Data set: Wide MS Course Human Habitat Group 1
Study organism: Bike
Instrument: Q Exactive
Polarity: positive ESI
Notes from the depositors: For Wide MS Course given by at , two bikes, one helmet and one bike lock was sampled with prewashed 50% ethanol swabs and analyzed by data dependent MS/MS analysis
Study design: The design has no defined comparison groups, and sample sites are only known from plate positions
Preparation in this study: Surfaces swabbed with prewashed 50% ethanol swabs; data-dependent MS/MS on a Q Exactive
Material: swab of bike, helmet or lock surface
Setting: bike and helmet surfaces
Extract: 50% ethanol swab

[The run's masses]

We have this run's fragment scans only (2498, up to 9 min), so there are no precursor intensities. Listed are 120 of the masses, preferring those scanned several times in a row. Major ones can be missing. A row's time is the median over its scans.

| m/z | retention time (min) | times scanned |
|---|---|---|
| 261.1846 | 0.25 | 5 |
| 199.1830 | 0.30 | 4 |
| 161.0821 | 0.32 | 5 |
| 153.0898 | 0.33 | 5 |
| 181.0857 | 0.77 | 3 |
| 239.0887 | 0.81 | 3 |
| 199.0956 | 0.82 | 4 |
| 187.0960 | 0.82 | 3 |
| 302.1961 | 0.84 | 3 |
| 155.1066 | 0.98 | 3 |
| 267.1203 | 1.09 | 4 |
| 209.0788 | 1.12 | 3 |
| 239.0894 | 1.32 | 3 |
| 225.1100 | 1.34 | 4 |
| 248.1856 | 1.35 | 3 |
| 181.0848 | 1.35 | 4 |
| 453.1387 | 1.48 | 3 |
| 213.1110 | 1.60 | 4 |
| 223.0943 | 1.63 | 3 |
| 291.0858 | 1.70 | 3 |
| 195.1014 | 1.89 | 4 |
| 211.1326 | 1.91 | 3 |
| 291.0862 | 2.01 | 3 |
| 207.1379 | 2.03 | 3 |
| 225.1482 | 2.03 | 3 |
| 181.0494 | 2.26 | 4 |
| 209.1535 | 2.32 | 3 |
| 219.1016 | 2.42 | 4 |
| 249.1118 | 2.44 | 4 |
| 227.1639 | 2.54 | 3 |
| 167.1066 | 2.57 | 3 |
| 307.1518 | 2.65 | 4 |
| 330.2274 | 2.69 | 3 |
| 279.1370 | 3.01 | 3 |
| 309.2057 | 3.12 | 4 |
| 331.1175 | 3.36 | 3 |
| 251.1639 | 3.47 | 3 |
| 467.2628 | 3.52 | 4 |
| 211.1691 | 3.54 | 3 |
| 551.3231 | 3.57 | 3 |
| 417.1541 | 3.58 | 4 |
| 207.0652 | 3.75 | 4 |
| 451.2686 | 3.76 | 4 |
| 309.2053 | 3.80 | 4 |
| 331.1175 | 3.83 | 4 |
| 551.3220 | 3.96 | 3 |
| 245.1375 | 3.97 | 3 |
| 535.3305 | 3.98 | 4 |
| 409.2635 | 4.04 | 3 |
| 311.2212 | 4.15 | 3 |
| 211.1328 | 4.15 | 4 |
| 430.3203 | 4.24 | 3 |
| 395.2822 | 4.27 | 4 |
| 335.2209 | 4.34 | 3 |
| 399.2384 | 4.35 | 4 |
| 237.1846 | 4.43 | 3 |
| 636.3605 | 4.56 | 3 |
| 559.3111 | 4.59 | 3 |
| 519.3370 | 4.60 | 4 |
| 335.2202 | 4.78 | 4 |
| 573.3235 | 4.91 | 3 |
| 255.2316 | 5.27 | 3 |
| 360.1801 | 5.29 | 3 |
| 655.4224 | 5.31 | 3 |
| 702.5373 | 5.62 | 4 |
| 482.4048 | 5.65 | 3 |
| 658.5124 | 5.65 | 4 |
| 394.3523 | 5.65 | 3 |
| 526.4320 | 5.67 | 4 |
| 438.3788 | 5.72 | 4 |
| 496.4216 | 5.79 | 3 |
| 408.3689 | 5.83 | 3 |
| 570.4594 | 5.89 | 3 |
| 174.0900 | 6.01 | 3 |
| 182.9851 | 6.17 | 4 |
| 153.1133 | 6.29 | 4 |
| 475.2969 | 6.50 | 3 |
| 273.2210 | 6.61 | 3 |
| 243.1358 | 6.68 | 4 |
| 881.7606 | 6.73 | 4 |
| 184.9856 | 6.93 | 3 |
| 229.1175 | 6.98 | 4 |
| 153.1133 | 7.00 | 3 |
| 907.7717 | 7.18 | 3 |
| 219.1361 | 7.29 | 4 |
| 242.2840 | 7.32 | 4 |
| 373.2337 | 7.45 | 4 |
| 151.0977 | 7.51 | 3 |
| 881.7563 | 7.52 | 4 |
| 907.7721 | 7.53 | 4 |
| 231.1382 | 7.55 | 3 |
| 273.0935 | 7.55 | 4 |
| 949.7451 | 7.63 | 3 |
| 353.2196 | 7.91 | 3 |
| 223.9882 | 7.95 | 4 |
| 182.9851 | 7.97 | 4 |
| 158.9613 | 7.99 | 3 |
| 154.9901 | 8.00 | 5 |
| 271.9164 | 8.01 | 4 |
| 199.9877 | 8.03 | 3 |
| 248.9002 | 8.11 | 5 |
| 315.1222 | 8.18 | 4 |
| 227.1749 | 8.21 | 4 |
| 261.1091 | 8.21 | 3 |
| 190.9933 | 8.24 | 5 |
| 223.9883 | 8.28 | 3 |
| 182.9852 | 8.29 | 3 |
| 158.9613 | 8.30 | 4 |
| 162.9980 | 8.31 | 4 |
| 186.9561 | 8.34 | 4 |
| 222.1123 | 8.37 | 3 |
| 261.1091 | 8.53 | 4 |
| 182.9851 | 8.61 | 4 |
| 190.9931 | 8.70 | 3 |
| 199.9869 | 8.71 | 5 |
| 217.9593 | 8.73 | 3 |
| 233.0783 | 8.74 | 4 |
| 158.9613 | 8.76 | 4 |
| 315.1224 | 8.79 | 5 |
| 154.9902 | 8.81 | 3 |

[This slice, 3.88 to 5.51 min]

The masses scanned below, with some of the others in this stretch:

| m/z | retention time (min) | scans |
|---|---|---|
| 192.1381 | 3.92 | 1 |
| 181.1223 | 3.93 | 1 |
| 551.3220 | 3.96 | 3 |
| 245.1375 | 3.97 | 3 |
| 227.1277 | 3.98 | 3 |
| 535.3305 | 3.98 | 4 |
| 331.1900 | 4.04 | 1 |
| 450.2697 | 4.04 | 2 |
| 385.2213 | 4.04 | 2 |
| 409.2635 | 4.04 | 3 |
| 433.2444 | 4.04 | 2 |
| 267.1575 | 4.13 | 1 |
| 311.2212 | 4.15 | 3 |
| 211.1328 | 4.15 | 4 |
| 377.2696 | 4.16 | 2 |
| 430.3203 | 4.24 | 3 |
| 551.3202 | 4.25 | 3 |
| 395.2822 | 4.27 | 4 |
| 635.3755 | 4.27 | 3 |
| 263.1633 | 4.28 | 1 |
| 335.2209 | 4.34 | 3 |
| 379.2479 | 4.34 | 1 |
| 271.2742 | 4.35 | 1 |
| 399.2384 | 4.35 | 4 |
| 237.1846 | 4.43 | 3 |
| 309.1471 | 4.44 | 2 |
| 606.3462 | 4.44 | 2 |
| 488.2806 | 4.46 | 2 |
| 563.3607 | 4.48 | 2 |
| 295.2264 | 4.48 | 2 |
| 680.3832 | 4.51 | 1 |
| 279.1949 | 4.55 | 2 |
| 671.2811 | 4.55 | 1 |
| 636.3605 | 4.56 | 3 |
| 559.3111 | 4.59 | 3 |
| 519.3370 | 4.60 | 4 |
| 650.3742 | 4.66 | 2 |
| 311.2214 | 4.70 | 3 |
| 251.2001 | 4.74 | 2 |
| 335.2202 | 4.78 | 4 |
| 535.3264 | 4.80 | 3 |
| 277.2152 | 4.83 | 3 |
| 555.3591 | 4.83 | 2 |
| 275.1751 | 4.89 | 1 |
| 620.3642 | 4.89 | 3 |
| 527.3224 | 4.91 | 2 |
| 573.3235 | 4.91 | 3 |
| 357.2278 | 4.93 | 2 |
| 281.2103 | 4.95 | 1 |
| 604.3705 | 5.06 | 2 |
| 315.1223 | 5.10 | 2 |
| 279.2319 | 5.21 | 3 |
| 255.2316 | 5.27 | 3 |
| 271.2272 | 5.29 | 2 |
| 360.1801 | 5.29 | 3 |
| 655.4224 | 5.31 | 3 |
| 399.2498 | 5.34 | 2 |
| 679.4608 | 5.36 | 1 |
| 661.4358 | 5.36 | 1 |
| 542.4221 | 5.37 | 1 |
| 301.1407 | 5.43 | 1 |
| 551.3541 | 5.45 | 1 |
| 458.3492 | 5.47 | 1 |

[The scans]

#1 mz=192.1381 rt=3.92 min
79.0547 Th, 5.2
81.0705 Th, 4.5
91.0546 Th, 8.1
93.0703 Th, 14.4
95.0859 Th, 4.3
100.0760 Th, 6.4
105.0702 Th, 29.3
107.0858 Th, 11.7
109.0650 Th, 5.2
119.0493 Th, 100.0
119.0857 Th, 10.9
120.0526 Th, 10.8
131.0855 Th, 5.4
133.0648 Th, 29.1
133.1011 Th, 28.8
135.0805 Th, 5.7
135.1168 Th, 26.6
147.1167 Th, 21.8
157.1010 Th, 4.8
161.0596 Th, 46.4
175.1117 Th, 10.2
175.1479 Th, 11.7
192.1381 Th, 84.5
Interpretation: Composition C12H18NO+; not identified further.
Peak assignments: 192.1381 precursor | 175.1117 C12H15O+ | 157.1010 C12H13+ | 147.1167 C11H15+ | 135.1168 C10H15+ | 133.0648 C9H9O+ | 131.0855 C10H11+ | 119.0857 C9H11+ | 119.0493 C8H7O+ | 109.0650 C7H9O+ | 107.0858 C8H11+ | 105.0702 C8H9+ | 100.0760 C5H10NO+ | 95.0859 C7H11+ | 93.0703 C7H9+ | 91.0546 C7H7+ | 81.0705 C6H9+ | 79.0547 C6H7+

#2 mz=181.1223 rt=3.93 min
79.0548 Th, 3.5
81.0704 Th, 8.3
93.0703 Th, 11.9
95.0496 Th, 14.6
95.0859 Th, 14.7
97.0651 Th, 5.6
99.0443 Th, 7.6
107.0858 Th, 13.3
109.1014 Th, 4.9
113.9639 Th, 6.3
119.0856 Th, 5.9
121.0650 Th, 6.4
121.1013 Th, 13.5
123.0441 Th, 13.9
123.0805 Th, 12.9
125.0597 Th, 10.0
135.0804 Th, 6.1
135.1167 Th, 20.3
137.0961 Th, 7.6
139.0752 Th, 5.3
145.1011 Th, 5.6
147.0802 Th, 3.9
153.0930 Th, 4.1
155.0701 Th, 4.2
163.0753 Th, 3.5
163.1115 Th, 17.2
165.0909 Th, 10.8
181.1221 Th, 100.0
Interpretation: C11H17O2+; most likely C11H16O2 as [M+H]+. No structure assigned.
Peak assignments: 181.1221 precursor | 165.0909 C10H13O2+ | 163.1115 C11H15O+ | 147.0802 C10H11O+ | 145.1011 C11H13+ | 139.0752 C8H11O2+ | 137.0961 C9H13O+ | 135.1167 C10H15+ | 125.0597 C7H9O2+ | 123.0441 C7H7O2+ | 121.0650 C8H9O+ | 119.0856 C9H11+ | 109.1014 C8H13+ | 107.0858 C8H11+ | 99.0443 C5H7O2+ | 97.0651 C6H9O+ | 95.0859 C7H11+ | 95.0496 C6H7O+ | 93.0703 C7H9+ | 81.0704 C6H9+ | 79.0548 C6H7+
Structure candidates for C11H16O2 [M+H]+, most likely first: Dihydroactinidiolide, CC1(C)CCCC2(C)OC(=O)C=C12: 0.22 | 4-cyclohexylidene-3-methylbut-2-enoic acid, CC(=CC(=O)O)C=C1CCCCC1: 0.04 | something else: 0.74

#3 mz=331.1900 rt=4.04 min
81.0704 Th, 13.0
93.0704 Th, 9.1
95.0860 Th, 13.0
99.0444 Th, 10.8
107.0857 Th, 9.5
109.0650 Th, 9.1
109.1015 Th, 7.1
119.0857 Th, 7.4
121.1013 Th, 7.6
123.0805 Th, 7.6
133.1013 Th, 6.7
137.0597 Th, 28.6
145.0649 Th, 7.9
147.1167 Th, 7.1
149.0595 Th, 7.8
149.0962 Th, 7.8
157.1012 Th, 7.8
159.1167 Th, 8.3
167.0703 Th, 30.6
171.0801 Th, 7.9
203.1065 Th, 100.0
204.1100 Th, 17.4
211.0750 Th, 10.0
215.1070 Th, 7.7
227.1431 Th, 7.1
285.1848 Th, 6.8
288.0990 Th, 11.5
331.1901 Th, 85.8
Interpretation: [M+H]+ of C20H26O4; a weak lead is 15-Hydroxy-7-oxodehydroabietic acid, CC(C)(O)c1ccc2c(c1)C(=O)CC1C(C)(C(=O)O)CCCC21C or something close to it.
Peak assignments: 331.1901 precursor | 285.1848 C19H25O2+ | 227.1431 C16H19O+ | 215.1070 C14H15O2+ | 203.1065 C13H15O2+ | 171.0801 C12H11O+ | 167.0703 C9H11O3+ | 159.1167 C12H15+ | 157.1012 C12H13+ | 149.0595 C9H9O2+ | 147.1167 C11H15+ | 145.0649 C10H9O+ | 137.0597 C8H9O2+ | 119.0857 C9H11+ | 109.1015 C8H13+ | 109.0650 C7H9O+ | 107.0857 C8H11+ | 99.0444 C5H7O2+ | 95.0860 C7H11+ | 93.0704 C7H9+ | 81.0704 C6H9+
Structure candidates for C20H26O4 [M+H]+, most likely first: 15-Hydroxy-7-oxodehydroabietic acid, CC(C)(O)c1ccc2c(c1)C(=O)CC1C(C)(C(=O)O)CCCC21C: 0.20 | something else: 0.80

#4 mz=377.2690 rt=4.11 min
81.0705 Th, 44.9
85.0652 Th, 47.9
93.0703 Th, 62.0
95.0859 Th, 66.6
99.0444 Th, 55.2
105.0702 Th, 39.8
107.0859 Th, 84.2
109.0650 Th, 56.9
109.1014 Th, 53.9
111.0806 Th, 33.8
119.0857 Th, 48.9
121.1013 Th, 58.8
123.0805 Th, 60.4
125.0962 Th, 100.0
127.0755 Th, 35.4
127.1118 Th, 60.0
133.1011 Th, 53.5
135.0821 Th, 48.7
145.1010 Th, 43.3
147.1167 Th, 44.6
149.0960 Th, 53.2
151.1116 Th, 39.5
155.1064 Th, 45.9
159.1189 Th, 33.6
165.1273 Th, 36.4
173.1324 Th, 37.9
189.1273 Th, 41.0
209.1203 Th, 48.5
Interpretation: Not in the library, but it fragments like 5-(1,2,4a,5-tetramethyl-7-oxo-3,4,8,8a-tetrahydro-2H-naphthalen-1-yl)-3-methylpentanoic acid (CC1=CC(=O)CC2C1(C)CCC(C)C2(C)CCC(C)CC(=O)O) offset by +56.0262 = +C3H4O. So [M+H]+ of C23H36O4. The formula is firmer than the structure.
Peak assignments: 189.1273 C13H17O+ | 173.1324 C13H17+ | 165.1273 C11H17O+ | 151.1116 C10H15O+ | 147.1167 C11H15+ | 145.1010 C11H13+ | 119.0857 C9H11+ | 111.0806 C7H11O+ | 109.1014 C8H13+ | 109.0650 C7H9O+ | 107.0859 C8H11+ | 105.0702 C8H9+ | 99.0444 C5H7O2+ | 95.0859 C7H11+ | 93.0703 C7H9+ | 85.0652 C5H9O+ | 81.0705 C6H9+

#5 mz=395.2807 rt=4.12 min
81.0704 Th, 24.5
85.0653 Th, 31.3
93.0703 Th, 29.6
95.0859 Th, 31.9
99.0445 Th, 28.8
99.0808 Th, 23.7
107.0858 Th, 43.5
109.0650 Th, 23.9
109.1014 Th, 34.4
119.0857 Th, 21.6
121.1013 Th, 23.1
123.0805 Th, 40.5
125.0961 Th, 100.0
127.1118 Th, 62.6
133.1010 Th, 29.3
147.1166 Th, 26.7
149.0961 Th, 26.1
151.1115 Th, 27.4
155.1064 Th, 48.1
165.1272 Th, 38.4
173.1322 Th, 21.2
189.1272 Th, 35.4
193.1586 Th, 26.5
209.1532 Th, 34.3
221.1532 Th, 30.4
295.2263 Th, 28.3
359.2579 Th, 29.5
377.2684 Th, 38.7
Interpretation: Composition C23H39O5+; not identified further.
Peak assignments: 377.2684 C23H37O4+ | 359.2579 C23H35O3+ | 295.2263 C18H31O3+ | 221.1532 C14H21O2+ | 209.1532 C13H21O2+ | 193.1586 C13H21O+ | 189.1272 C13H17O+ | 173.1322 C13H17+ | 165.1272 C11H17O+ | 155.1064 C9H15O2+ | 151.1115 C10H15O+ | 147.1166 C11H15+ | 127.1118 C8H15O+ | 119.0857 C9H11+ | 109.1014 C8H13+ | 109.0650 C7H9O+ | 107.0858 C8H11+ | 99.0808 C6H11O+ | 99.0445 C5H7O2+ | 95.0859 C7H11+ | 93.0703 C7H9+ | 85.0653 C5H9O+ | 81.0704 C6H9+

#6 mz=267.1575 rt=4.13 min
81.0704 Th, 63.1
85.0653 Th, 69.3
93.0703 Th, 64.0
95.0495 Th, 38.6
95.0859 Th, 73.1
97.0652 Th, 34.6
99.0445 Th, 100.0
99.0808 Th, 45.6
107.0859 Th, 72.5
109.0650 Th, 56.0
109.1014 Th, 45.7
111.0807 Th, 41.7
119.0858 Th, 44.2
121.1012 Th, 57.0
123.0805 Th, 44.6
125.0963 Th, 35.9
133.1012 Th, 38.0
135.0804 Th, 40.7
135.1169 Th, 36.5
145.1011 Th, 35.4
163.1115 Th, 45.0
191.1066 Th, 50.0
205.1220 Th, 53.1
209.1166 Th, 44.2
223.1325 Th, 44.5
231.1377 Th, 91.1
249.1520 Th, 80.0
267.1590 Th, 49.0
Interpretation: Composition C15H23O4+; not identified further.
Peak assignments: 267.1590 precursor | 231.1377 C15H19O2+ | 223.1325 C13H19O3+ | 209.1166 C12H17O3+ | 205.1220 C13H17O2+ | 191.1066 C12H15O2+ | 163.1115 C11H15O+ | 145.1011 C11H13+ | 135.1169 C10H15+ | 119.0858 C9H11+ | 111.0807 C7H11O+ | 109.1014 C8H13+ | 109.0650 C7H9O+ | 107.0859 C8H11+ | 99.0808 C6H11O+ | 99.0445 C5H7O2+ | 97.0652 C6H9O+ | 95.0859 C7H11+ | 95.0495 C6H7O+ | 93.0703 C7H9+ | 85.0653 C5H9O+ | 81.0704 C6H9+
Structure candidates, most likely first: CC1=COC2OC3(C)CCC4C(C)CCC1C24OO3 as [M+H]+: 0.14 | Dihydroartemisinin, CC1CCC2C(C)C(O)OC3OC4(C)CCC1C32OO4 as [M+H-H2O]+: 0.09 | CC1CCC2C(C)C(O)OC3OCC4(C)CC1C32OO4 as [M+H-H2O]+: 0.04 | something else: 0.73

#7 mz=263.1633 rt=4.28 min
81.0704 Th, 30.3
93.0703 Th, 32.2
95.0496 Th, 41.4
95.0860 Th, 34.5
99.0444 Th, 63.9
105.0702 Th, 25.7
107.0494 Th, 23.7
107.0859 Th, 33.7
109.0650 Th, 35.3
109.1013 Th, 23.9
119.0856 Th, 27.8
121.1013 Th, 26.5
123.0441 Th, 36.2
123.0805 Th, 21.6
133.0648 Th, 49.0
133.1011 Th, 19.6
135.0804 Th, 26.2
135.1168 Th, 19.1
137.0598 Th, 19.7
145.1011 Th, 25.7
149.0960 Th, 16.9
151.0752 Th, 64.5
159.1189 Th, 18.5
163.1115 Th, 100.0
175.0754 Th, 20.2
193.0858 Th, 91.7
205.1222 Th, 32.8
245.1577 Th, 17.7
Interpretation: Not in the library, but it fragments like 4,4a-Dimethyl-6-prop-1-en-2-yl-1,3,4,5,6,7-hexahydronaphthalen-2-one (C=C(C)C1CC=C2CC(=O)CC(C)C2(C)C1) offset by +43.9898 = +CO2. That gives C16H22O3 ([M+H]+). The link is tentative.
Peak assignments: 205.1222 C13H17O2+ | 193.0858 C11H13O3+ | 175.0754 C11H11O2+ | 163.1115 C11H15O+ | 151.0752 C9H11O2+ | 145.1011 C11H13+ | 137.0598 C8H9O2+ | 135.1168 C10H15+ | 123.0441 C7H7O2+ | 119.0856 C9H11+ | 109.1013 C8H13+ | 109.0650 C7H9O+ | 107.0859 C8H11+ | 107.0494 C7H7O+ | 105.0702 C8H9+ | 99.0444 C5H7O2+ | 95.0860 C7H11+ | 95.0496 C6H7O+ | 93.0703 C7H9+ | 81.0704 C6H9+

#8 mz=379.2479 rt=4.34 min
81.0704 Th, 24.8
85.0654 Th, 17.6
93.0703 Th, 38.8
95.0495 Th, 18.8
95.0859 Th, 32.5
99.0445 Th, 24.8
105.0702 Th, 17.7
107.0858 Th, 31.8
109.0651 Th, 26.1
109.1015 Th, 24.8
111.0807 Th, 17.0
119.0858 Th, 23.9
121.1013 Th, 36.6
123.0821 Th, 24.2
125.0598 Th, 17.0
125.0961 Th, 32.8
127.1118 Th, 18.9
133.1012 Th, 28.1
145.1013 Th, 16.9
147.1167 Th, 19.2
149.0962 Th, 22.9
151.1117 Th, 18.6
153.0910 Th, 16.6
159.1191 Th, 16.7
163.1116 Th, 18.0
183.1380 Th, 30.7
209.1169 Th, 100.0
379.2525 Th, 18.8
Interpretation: C22H35O5+; most likely C22H34O5 as [M+H]+. No structure assigned.
Peak assignments: 379.2525 precursor | 209.1169 C12H17O3+ | 183.1380 C11H19O2+ | 163.1116 C11H15O+ | 153.0910 C9H13O2+ | 151.1117 C10H15O+ | 147.1167 C11H15+ | 145.1013 C11H13+ | 127.1118 C8H15O+ | 125.0598 C7H9O2+ | 119.0858 C9H11+ | 111.0807 C7H11O+ | 109.1015 C8H13+ | 109.0651 C7H9O+ | 107.0858 C8H11+ | 105.0702 C8H9+ | 99.0445 C5H7O2+ | 95.0859 C7H11+ | 95.0495 C6H7O+ | 93.0703 C7H9+ | 85.0654 C5H9O+ | 81.0704 C6H9+

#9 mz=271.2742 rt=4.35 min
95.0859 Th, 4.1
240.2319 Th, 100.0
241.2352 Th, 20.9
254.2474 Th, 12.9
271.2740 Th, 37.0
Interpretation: C16H35N2O+; most likely C16H34N2O as [M+H]+. No structure assigned.
Peak assignments: 271.2740 precursor | 254.2474 C16H32NO+ | 240.2319 C15H30NO+ | 95.0859 C7H11+
Structure candidates for C16H34N2O [M+H]+, most likely first: N-[3-(methylamino)propyl]dodecanamide, CCCCCCCCCCCC(=O)NCCCNC: 0.25 | something else: 0.75

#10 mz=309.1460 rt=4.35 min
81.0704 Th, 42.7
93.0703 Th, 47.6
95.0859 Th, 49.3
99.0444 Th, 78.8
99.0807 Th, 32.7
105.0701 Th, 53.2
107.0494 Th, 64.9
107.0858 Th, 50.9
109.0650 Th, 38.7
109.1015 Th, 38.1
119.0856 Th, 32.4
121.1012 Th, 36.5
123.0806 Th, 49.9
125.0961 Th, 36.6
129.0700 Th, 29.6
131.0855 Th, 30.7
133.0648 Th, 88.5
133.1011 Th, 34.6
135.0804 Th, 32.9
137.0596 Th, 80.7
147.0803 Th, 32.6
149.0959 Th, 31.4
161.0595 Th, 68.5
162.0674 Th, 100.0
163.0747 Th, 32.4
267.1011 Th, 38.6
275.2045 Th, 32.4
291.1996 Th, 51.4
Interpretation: Ranked ion formulas (unconfirmed): C13H26O6P+, score 0.61; C18H22NaO3+, score 0.09. The first would be C13H25O6P as [M+H]+. Under C13H26O6P+: peaks explained: 163.0747 C10H11O2+, 161.0595 C10H9O2+, 147.0803 C10H11O+, 137.0596 C8H9O2+, 133.0648 C9H9O+, 131.0855 C10H11+, 129.0700 C10H9+, 119.0856 C9H11+, 109.1015 C8H13+, 109.0650 C7H9O+, 107.0858 C8H11+, 107.0494 C7H7O+, 105.0701 C8H9+, 99.0807 C6H11O+, 99.0444 C5H7O2+, 95.0859 C7H11+, 93.0703 C7H9+, 81.0704 C6H9+. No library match.

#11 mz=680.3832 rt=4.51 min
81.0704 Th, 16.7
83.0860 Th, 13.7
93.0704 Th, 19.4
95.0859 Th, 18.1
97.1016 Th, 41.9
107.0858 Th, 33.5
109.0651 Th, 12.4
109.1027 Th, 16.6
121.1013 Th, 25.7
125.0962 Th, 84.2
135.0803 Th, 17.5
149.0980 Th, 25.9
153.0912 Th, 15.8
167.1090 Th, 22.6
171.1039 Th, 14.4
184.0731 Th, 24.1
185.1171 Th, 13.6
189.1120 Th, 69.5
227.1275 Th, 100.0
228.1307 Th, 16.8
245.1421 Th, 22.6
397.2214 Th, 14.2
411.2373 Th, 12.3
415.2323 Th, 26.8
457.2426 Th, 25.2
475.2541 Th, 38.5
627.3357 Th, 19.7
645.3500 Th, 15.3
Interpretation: Composition C32H58NO14+; not identified further.
Peak assignments: 645.3500 C32H53O13+ | 627.3357 C32H51O12+ | 475.2541 C23H39O10+ | 457.2426 C23H37O9+ | 415.2323 C21H35O8+ | 411.2373 C22H35O7+ | 397.2214 C21H33O7+ | 245.1421 C15H19NO2+• | 227.1275 C12H19O4+ | 189.1120 C9H17O4+ | 185.1171 C10H17O3+ | 171.1039 C12H13N+• | 153.0912 C9H13O2+ | 109.0651 C7H9O+ | 107.0858 C8H11+ | 97.1016 C7H13+ | 95.0859 C7H11+ | 93.0704 C7H9+ | 83.0860 C6H11+ | 81.0704 C6H9+

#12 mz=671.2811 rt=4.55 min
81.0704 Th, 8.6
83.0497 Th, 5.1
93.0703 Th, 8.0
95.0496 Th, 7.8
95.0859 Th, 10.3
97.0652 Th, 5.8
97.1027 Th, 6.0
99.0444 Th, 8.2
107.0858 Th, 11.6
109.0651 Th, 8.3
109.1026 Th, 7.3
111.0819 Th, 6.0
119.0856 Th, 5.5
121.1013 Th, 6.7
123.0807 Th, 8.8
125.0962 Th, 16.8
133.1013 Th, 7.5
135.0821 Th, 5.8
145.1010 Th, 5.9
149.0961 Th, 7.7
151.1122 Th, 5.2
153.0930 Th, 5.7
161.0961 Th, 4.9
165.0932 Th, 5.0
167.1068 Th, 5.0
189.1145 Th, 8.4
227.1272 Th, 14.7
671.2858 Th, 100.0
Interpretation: By mass alone: 151.1122 C10H15O+, 145.1010 C11H13+, 119.0856 C9H11+, 109.0651 C7H9O+, 107.0858 C8H11+, 99.0444 C5H7O2+, 97.0652 C6H9O+, 95.0859 C7H11+, 95.0496 C6H7O+, 93.0703 C7H9+, 83.0497 C5H7O+, 81.0704 C6H9+. Ranked ion formulas (unconfirmed): C34H43N2O12+, score 0.15. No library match.

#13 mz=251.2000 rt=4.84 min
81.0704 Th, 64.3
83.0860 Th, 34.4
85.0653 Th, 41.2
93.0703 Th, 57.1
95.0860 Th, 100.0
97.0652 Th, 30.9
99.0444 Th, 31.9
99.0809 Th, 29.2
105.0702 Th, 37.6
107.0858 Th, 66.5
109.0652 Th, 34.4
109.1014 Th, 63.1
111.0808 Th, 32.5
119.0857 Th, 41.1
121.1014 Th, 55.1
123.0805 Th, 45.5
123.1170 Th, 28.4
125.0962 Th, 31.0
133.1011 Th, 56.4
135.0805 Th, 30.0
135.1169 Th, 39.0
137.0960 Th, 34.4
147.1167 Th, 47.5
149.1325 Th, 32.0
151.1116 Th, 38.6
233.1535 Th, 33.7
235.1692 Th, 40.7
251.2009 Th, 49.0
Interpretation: Composition C16H27O2+; not identified further.
Peak assignments: 251.2009 precursor | 235.1692 C15H23O2+ | 151.1116 C10H15O+ | 149.1325 C11H17+ | 147.1167 C11H15+ | 137.0960 C9H13O+ | 135.1169 C10H15+ | 123.1170 C9H15+ | 119.0857 C9H11+ | 111.0808 C7H11O+ | 109.1014 C8H13+ | 109.0652 C7H9O+ | 107.0858 C8H11+ | 105.0702 C8H9+ | 99.0809 C6H11O+ | 99.0444 C5H7O2+ | 97.0652 C6H9O+ | 95.0860 C7H11+ | 93.0703 C7H9+ | 85.0653 C5H9O+ | 83.0860 C6H11+ | 81.0704 C6H9+

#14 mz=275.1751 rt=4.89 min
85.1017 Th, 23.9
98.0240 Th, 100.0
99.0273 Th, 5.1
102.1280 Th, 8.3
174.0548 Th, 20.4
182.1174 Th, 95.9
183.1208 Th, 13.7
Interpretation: C16H23N2O2+; most likely C16H22N2O2 as [M+H]+. No structure assigned. Likely class: Benzene and substituted derivatives.
Peak assignments: 182.1174 C10H16NO2+ | 174.0548 C10H8NO2+ | 102.1280 C6H16N+ | 98.0240 C4H4NO2+ | 85.1017 C6H13+

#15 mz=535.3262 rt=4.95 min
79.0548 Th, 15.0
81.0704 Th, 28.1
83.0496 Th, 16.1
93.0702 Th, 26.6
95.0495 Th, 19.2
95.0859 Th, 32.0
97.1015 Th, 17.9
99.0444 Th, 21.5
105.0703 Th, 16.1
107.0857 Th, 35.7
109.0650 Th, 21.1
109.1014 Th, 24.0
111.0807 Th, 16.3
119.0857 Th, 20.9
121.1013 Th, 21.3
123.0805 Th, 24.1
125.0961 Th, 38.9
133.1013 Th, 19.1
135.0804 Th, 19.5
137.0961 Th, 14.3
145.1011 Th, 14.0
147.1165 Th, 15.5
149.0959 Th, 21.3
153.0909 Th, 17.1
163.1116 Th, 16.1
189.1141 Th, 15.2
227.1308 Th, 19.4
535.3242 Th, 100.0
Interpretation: The ion is best explained as C30H47O8+.
Peak assignments: 535.3242 precursor | 163.1116 C11H15O+ | 153.0909 C9H13O2+ | 147.1165 C11H15+ | 145.1011 C11H13+ | 137.0961 C9H13O+ | 119.0857 C9H11+ | 111.0807 C7H11O+ | 109.1014 C8H13+ | 109.0650 C7H9O+ | 107.0857 C8H11+ | 105.0703 C8H9+ | 99.0444 C5H7O2+ | 97.1015 C7H13+ | 95.0859 C7H11+ | 95.0495 C6H7O+ | 93.0702 C7H9+ | 83.0496 C5H7O+ | 81.0704 C6H9+ | 79.0548 C6H7+

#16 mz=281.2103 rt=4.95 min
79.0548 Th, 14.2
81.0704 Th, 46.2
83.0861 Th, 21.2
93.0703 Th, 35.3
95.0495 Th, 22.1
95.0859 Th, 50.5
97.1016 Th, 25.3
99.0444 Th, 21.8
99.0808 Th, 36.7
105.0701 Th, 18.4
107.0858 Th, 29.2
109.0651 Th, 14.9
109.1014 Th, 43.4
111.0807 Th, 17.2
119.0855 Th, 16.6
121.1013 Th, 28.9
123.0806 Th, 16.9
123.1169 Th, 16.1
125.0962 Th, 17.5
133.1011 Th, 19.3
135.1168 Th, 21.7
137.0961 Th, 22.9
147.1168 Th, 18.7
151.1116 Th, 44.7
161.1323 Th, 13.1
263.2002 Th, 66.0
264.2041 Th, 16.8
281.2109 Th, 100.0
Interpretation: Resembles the [M+H]+ spectrum of 8-[3-oxo-2-[(E)-pent-2-enyl]cyclopenten-1-yl]octanoic acid (CCC=CCC1=C(CCCCCCCC(=O)O)CCC1=O, m/z 293.2111); the precursor differs by -C. That gives C17H28O3 ([M+H]+). The formula is firmer than the structure.
Peak assignments: 281.2109 precursor | 263.2002 C17H27O2+ | 161.1323 C12H17+ | 151.1116 C10H15O+ | 147.1168 C11H15+ | 137.0961 C9H13O+ | 135.1168 C10H15+ | 123.1169 C9H15+ | 119.0855 C9H11+ | 111.0807 C7H11O+ | 109.1014 C8H13+ | 109.0651 C7H9O+ | 107.0858 C8H11+ | 105.0701 C8H9+ | 97.1016 C7H13+ | 95.0859 C7H11+ | 95.0495 C6H7O+ | 93.0703 C7H9+ | 83.0861 C6H11+ | 81.0704 C6H9+ | 79.0548 C6H7+

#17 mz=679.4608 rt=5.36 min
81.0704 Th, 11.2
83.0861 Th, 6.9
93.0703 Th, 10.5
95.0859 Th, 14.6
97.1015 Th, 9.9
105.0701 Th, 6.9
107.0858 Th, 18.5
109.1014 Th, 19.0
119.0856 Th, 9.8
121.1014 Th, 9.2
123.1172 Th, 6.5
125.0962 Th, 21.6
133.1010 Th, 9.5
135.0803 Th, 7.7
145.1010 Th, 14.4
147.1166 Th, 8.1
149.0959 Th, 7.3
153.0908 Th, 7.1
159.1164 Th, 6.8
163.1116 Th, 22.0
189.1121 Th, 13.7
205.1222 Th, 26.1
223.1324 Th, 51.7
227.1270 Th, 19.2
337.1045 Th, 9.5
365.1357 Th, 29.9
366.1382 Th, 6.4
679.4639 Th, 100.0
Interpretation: Tentative composition C33H68NaO12+. This ion alone may not settle the call.
Peak assignments: 679.4639 precursor | 227.1270 C12H19O4+ | 223.1324 C13H19O3+ | 205.1222 C13H17O2+ | 189.1121 C9H17O4+ | 163.1116 C11H15O+ | 159.1164 C12H15+ | 153.0908 C9H13O2+ | 147.1166 C11H15+ | 145.1010 C11H13+ | 123.1172 C9H15+ | 119.0856 C9H11+ | 109.1014 C8H13+ | 107.0858 C8H11+ | 105.0701 C8H9+ | 97.1015 C7H13+ | 95.0859 C7H11+ | 93.0703 C7H9+ | 83.0861 C6H11+ | 81.0704 C6H9+

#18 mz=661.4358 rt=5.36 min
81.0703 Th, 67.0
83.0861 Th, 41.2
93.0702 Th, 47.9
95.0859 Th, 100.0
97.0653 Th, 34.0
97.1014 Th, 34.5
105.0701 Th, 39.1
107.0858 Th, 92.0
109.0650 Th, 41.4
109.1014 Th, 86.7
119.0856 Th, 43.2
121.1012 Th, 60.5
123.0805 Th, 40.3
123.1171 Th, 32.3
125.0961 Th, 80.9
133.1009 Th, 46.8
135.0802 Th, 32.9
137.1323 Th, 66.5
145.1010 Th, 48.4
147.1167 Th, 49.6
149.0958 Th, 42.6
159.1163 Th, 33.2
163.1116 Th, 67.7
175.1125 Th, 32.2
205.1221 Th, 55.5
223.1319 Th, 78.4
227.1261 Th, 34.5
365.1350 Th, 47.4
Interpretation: By mass alone: 163.1116 C11H15O+, 159.1163 C12H15+, 147.1167 C11H15+, 145.1010 C11H13+, 137.1323 C10H17+, 123.1171 C9H15+, 119.0856 C9H11+, 109.1014 C8H13+, 109.0650 C7H9O+, 107.0858 C8H11+, 105.0701 C8H9+, 97.1014 C7H13+, 97.0653 C6H9O+, 95.0859 C7H11+, 93.0702 C7H9+, 83.0861 C6H11+, 81.0703 C6H9+. Ranked ion formulas (unconfirmed): C31H65O14+, score 0.44. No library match.

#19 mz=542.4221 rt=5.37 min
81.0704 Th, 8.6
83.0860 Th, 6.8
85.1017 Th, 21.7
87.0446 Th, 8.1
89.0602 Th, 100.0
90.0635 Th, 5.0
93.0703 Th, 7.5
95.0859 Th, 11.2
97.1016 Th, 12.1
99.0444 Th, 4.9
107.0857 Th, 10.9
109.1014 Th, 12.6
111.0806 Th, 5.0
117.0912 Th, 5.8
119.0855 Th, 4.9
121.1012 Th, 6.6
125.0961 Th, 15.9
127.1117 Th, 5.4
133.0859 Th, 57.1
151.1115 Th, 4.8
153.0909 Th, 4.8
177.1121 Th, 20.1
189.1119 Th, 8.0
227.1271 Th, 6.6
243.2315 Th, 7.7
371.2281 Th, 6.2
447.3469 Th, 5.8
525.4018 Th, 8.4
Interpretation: By mass alone: 127.1117 C8H15O+, 117.0912 C6H13O2+, 111.0806 C7H11O+, 109.1014 C8H13+, 107.0857 C8H11+, 97.1016 C7H13+, 95.0859 C7H11+, 93.0703 C7H9+, 89.0602 C4H9O2+, 87.0446 C4H7O2+, 85.1017 C6H13+, 83.0860 C6H11+, 81.0704 C6H9+. Possible markers: 89.0602 (polyethylene glycol unit). No formula scored well. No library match.

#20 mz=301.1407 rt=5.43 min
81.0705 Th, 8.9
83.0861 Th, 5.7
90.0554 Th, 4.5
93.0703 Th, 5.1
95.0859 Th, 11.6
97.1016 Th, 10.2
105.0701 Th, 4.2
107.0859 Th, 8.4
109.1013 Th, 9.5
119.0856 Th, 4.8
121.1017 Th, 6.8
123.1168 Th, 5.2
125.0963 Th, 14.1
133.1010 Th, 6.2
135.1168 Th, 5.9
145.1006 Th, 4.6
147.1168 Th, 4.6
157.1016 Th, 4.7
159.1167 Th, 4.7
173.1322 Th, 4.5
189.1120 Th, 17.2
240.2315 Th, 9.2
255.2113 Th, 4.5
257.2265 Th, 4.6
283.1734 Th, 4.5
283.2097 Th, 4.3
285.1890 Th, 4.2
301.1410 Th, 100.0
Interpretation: C16H22NaO4+; most likely C16H22O4 as [M+Na]+. No structure assigned.
Peak assignments: 301.1410 precursor | 189.1120 C9H17O4+ | 173.1322 C13H17+ | 159.1167 C12H15+ | 157.1016 C12H13+ | 147.1168 C11H15+ | 145.1006 C11H13+ | 135.1168 C10H15+ | 123.1168 C9H15+ | 119.0856 C9H11+ | 109.1013 C8H13+ | 107.0859 C8H11+ | 105.0701 C8H9+ | 97.1016 C7H13+ | 95.0859 C7H11+ | 93.0703 C7H9+ | 83.0861 C6H11+ | 81.0705 C6H9+

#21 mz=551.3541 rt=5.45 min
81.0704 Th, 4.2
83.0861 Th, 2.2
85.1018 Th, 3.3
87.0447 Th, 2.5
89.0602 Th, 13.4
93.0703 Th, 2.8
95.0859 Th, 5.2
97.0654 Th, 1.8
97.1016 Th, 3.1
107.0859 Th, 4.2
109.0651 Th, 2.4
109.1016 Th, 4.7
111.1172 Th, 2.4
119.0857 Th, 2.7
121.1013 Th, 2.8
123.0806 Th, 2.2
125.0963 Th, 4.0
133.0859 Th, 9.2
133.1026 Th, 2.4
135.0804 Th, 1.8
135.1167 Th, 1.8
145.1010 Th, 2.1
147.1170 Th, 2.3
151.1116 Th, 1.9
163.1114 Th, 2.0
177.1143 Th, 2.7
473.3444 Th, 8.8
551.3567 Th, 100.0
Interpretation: C29H52NaO8+; most likely C29H52O8 as [M+Na]+. No structure assigned. This ion alone may not settle the call.
Peak assignments: 551.3567 precursor | 163.1114 C11H15O+ | 151.1116 C10H15O+ | 147.1170 C11H15+ | 145.1010 C11H13+ | 135.1167 C10H15+ | 119.0857 C9H11+ | 111.1172 C8H15+ | 109.1016 C8H13+ | 109.0651 C7H9O+ | 107.0859 C8H11+ | 97.1016 C7H13+ | 97.0654 C6H9O+ | 95.0859 C7H11+ | 93.0703 C7H9+ | 87.0447 C4H7O2+ | 85.1018 C6H13+ | 83.0861 C6H11+ | 81.0704 C6H9+

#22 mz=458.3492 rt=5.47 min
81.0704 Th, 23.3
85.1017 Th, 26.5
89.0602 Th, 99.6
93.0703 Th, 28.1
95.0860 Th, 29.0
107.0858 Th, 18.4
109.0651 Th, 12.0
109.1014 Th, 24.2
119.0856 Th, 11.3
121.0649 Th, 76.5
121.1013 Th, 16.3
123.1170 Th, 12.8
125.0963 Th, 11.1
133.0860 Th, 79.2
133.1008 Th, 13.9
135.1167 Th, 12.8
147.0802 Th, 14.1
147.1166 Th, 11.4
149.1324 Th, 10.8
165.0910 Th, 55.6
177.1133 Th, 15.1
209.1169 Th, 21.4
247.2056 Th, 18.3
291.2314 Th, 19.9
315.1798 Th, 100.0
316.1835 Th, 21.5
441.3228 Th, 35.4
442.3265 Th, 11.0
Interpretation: C25H48NO6+; most likely C25H44O6 as [M+NH4]+. No structure assigned. Likely class: Benzene and substituted derivatives.
Peak assignments: 441.3228 C25H45O6+ | 315.1798 C16H27O6+ | 247.2056 C17H27O+ | 209.1169 C12H17O3+ | 165.0910 C10H13O2+ | 149.1324 C11H17+ | 147.1166 C11H15+ | 147.0802 C10H11O+ | 135.1167 C10H15+ | 123.1170 C9H15+ | 121.0649 C8H9O+ | 119.0856 C9H11+ | 109.1014 C8H13+ | 109.0651 C7H9O+ | 107.0858 C8H11+ | 95.0860 C7H11+ | 93.0703 C7H9+ | 85.1017 C6H13+ | 81.0704 C6H9+
Structure candidates for C25H44O6 [M+NH4]+, most likely first: CCCCCCC(C)(C)c1ccc(OCCOCCOCCOCCOCCO)cc1: 0.28 | CCCCCCCCCc1ccc(OCCOCCOCCOCCOCCO)cc1: 0.14 | something else: 0.58

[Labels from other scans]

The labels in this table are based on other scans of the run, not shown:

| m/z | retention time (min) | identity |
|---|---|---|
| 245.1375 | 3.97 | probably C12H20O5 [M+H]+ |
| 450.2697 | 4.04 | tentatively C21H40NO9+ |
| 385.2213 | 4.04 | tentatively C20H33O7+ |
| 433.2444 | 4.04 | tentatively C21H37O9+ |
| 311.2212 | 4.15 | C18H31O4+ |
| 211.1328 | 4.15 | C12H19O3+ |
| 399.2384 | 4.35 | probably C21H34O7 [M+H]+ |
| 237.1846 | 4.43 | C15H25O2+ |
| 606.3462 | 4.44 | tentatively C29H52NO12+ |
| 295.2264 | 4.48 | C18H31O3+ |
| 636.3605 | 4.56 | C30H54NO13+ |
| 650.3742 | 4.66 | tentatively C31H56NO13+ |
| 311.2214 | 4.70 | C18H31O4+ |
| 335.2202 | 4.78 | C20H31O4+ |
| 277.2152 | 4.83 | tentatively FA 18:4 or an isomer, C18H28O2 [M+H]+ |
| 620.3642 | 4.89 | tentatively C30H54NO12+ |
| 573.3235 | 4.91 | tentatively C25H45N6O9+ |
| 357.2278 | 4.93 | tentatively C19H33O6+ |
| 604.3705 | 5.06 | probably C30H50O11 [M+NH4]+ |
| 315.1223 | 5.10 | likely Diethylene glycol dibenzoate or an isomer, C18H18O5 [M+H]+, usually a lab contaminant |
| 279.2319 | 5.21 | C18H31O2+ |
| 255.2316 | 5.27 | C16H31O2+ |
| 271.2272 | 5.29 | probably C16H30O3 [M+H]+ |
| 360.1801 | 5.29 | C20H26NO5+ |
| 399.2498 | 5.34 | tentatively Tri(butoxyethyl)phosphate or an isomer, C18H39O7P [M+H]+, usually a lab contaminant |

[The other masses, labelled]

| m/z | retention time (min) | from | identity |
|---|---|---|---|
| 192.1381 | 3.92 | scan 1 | C12H18NO+ |
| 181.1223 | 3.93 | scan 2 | probably C11H16O2 [M+H]+ |
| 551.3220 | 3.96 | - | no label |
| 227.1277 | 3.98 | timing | probably [M+H-H2O]+ of the molecule that gives 245.1375 (C12H20O5) |
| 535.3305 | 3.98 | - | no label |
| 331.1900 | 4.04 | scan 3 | tentatively 15-Hydroxy-7-oxodehydroabietic acid or an isomer, C20H26O4 [M+H]+ |
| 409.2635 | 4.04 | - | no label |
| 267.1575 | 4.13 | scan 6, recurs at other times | C15H23O4+ (perhaps background, or a peak's tail) |
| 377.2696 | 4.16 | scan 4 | probably C23H36O4 [M+H]+ |
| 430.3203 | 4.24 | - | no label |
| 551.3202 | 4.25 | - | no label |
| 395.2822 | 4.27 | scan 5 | C23H39O5+ |
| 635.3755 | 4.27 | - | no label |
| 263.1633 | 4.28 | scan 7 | probably C16H22O3 [M+H]+ |
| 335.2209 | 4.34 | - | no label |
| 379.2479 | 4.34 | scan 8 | probably C22H34O5 [M+H]+ |
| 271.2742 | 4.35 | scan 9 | probably C16H34N2O [M+H]+ |
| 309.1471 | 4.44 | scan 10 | no label |
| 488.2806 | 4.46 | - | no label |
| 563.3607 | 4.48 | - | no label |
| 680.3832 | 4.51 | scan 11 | C32H58NO14+ |
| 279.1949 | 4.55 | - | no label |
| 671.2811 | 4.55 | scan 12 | no label |
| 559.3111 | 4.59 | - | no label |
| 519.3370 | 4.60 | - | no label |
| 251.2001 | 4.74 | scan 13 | C16H27O2+ |
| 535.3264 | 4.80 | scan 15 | C30H47O8+ |
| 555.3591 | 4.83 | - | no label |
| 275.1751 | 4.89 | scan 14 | probably C16H22N2O2 [M+H]+ |
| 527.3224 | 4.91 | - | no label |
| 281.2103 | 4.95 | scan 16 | probably C17H28O3 [M+H]+ |
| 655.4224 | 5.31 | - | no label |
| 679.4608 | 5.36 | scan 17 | tentatively C33H68NaO12+ |
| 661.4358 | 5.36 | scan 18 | no label |
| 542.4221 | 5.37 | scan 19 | no label |
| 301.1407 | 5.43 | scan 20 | probably C16H22O4 [M+Na]+ |
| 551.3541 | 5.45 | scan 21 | probably C29H52O8 [M+Na]+ |
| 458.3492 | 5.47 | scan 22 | probably C25H44O6 [M+NH4]+ |

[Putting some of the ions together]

- At 3.97 min, 2 masses probably come from one molecule, C12H20O5: 245.1375 [M+H]+ and 227.1277 [M+H-H2O]+.